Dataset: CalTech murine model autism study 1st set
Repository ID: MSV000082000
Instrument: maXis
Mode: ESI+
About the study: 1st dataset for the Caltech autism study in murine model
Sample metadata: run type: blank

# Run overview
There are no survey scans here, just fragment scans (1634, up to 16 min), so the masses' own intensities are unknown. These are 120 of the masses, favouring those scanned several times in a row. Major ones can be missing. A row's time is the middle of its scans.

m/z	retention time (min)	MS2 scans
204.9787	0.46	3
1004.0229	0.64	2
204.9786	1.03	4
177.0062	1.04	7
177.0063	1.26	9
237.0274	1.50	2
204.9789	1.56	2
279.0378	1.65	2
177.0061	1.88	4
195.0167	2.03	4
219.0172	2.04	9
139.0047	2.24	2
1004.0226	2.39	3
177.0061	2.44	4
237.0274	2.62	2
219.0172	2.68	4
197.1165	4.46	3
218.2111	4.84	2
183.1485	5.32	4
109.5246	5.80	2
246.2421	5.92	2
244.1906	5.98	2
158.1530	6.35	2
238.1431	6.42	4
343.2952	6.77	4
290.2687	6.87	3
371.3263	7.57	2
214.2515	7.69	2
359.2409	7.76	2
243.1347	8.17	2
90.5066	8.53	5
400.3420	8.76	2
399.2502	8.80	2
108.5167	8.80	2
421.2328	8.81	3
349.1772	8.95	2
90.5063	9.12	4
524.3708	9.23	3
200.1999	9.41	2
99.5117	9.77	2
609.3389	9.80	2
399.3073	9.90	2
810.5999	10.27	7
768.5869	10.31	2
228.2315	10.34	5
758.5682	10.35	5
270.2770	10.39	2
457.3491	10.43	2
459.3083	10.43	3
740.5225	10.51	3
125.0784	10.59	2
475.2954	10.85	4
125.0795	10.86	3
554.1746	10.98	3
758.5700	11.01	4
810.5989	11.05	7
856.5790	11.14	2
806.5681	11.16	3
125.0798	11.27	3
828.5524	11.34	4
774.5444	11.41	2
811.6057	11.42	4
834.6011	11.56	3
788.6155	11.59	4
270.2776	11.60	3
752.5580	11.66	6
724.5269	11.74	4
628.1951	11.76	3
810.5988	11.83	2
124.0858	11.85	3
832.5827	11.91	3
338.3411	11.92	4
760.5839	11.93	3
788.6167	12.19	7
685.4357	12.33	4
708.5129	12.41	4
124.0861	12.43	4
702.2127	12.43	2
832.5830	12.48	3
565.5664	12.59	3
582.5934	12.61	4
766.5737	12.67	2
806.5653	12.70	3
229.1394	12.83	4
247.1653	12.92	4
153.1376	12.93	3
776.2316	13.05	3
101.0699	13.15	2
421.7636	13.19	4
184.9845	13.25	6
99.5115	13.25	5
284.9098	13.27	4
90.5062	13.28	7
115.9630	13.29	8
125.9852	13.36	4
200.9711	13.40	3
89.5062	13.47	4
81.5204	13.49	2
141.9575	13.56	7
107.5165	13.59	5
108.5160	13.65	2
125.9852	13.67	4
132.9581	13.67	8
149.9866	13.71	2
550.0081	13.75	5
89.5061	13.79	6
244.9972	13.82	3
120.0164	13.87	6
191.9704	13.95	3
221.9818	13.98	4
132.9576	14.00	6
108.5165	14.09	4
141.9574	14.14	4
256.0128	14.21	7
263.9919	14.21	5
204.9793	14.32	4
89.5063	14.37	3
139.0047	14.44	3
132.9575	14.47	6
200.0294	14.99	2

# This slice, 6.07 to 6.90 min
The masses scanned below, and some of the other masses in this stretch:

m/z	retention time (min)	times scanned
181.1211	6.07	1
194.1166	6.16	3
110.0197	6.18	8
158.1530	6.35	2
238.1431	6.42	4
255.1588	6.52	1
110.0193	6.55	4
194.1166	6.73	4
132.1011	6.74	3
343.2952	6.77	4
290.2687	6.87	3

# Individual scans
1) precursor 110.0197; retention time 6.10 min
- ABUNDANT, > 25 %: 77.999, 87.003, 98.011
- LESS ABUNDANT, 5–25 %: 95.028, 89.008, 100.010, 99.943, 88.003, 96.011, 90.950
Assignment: Likely inorganic or metal-containing ion. A better scan would help confirm this.

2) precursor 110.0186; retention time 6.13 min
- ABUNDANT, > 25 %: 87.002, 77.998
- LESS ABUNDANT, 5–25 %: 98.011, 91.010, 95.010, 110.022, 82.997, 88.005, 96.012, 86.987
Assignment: Likely inorganic or metal-containing ion.

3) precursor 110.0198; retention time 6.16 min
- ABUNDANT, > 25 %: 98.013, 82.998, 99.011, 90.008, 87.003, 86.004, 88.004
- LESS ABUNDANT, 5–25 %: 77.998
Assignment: Likely inorganic or metal-containing ion. A better scan would help confirm this.

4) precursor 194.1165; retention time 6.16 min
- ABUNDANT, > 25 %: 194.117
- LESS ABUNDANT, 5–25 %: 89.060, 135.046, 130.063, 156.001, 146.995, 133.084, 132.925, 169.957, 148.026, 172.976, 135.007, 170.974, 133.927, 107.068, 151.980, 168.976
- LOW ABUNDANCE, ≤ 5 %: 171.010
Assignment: Best ion formula, uncertain: C11H16NO2+. A better scan would help confirm this.

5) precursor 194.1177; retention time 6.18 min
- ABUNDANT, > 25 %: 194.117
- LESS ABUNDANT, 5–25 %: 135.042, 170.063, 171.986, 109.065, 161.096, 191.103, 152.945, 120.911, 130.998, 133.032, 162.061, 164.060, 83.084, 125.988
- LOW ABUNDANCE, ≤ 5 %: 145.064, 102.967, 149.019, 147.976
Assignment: Best ion formula, uncertain: C11H16NO2+.

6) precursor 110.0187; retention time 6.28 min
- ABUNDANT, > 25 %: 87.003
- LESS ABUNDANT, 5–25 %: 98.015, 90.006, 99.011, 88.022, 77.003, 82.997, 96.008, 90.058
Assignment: Likely inorganic or metal-containing ion. A better scan would help confirm this.

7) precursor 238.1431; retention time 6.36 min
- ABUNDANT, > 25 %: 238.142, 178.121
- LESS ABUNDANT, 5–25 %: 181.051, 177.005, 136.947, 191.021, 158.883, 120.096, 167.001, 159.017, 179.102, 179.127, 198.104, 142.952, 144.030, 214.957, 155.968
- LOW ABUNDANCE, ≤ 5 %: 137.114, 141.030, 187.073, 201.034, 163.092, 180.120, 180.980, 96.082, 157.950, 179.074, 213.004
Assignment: Best ion formula, uncertain: C13H20NO3+.

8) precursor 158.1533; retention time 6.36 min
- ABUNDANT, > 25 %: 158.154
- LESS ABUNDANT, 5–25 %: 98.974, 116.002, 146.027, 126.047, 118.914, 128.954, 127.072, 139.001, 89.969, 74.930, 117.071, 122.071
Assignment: Best ion formula, uncertain: C9H20NO+. A better scan would help confirm this.

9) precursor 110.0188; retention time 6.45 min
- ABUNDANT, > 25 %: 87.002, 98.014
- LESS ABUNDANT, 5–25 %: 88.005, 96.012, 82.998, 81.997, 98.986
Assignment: Likely inorganic or metal-containing ion. A better scan would help confirm this.

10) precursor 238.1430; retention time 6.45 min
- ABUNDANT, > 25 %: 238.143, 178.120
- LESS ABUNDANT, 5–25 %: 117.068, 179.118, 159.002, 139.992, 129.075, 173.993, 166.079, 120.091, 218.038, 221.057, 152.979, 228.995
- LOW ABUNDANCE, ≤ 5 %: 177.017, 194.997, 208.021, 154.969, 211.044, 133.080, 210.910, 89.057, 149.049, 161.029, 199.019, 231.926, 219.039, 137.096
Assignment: Best ion formula, uncertain: C13H20NO3+.

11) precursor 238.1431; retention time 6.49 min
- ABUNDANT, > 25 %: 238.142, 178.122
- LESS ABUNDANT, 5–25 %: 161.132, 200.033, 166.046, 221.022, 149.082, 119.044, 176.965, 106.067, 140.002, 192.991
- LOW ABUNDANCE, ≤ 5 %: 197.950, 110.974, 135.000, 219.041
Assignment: Best ion formula, uncertain: C13H20NO3+. A better scan would help confirm this.
Fragment ions:
  m/z 161.132 C12H17+ (loss of CH3NO3)
  m/z 178.122 C11H16NO+ (loss of C2H4O2)
  m/z 238.142 C13H20NO3+ precursor

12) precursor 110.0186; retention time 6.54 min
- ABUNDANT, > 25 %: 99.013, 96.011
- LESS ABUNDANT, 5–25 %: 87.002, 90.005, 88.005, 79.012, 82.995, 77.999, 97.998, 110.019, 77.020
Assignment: Likely inorganic or metal-containing ion. A better scan would help confirm this.

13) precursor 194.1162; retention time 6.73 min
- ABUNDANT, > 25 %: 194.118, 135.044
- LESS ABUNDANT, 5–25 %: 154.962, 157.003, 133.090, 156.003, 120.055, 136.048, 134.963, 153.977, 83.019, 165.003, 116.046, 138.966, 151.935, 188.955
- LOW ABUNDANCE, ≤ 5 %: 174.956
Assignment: Ion formula C11H16NO2+; adduct and structure open. A better scan would help confirm this.

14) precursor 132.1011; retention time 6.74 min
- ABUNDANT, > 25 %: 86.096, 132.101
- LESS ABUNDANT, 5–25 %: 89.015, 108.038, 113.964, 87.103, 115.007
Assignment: Ion C6H14NO2+, likely [M+H]+ of C6H13NO2; structure open.
Fragment ions:
  m/z 86.096 C5H12N+ (loss of CH2O2)
  m/z 132.101 C6H14NO2+ precursor
Candidates for C6H13NO2 [M+H]+, with the chance of each:
  Leucine, CC(C)CC(N)C(=O)O: 0.15
  Isoleucine, CCC(C)C(N)C(=O)O: 0.05
  not listed: 0.80

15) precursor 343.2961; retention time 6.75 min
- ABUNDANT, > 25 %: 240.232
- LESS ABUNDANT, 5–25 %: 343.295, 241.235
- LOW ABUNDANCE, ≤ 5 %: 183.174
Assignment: Ion formula C19H39N2O3+; adduct and structure open. Class: Carboxylic acids and derivatives.
Fragment ions:
  m/z 240.232 C15H30NO+
  m/z 343.295 C19H39N2O3+ precursor

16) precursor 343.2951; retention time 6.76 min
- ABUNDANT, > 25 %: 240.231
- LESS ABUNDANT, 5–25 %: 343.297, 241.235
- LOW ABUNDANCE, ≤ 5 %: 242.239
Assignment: Ion formula C19H39N2O3+; adduct and structure open. Class: Carboxylic acids and derivatives.
Fragment ions:
  m/z 240.231 C15H30NO+
  m/z 343.297 C19H39N2O3+ precursor

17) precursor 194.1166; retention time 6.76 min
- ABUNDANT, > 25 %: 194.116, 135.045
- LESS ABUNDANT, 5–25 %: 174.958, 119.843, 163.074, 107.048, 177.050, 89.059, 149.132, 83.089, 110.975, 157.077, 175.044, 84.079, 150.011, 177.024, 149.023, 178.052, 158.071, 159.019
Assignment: Best ion formula, uncertain: C11H16NO2+.

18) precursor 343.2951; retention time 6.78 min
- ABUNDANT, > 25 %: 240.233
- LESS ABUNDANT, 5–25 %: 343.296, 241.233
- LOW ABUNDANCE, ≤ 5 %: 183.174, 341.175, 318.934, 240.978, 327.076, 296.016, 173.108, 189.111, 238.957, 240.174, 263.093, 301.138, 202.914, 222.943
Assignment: Ion formula C19H39N2O3+; adduct and structure open. Class: Carboxylic acids and derivatives. A better scan would help confirm this.
Fragment ions:
  m/z 240.233 C15H30NO+
  m/z 343.296 C19H39N2O3+ precursor

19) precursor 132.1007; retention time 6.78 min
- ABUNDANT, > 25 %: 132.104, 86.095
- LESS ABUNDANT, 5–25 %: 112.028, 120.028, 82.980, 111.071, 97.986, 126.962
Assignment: Losses from the precursor: CH2O2 to 86.095.

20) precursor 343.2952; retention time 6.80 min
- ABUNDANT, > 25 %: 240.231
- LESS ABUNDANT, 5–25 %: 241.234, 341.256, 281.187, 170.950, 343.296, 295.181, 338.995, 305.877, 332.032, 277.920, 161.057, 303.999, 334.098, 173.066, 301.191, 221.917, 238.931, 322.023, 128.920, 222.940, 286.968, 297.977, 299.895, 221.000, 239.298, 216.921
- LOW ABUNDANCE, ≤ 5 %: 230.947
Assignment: Best ion formula, uncertain: C19H39N2O3+.

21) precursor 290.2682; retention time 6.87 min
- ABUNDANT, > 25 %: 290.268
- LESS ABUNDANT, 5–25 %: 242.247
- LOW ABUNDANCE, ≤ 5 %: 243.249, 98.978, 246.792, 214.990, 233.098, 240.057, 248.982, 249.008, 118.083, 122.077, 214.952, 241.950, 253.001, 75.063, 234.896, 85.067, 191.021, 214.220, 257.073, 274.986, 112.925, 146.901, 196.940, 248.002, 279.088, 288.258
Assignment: Best ion formula, uncertain: C16H36NO3+.

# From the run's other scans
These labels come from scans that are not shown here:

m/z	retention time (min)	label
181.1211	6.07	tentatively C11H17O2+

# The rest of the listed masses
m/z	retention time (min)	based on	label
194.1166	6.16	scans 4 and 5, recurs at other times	tentatively C11H16NO2+ (perhaps background, or a peak's tail)
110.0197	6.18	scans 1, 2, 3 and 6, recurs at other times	probably an inorganic or metal-containing ion (perhaps background, or a peak's tail)
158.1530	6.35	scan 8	tentatively C9H20NO+
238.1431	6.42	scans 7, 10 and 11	tentatively C13H20NO3+
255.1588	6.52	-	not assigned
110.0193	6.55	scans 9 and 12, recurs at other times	probably an inorganic or metal-containing ion (perhaps background, or a peak's tail)
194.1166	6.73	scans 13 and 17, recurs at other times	probably C11H16NO2+ (perhaps background, or a peak's tail)
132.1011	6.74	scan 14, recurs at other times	probably C6H13NO2 [M+H]+ (perhaps background, or a peak's tail)
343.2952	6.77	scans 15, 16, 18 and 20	C19H39N2O3+
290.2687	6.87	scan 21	tentatively C16H36NO3+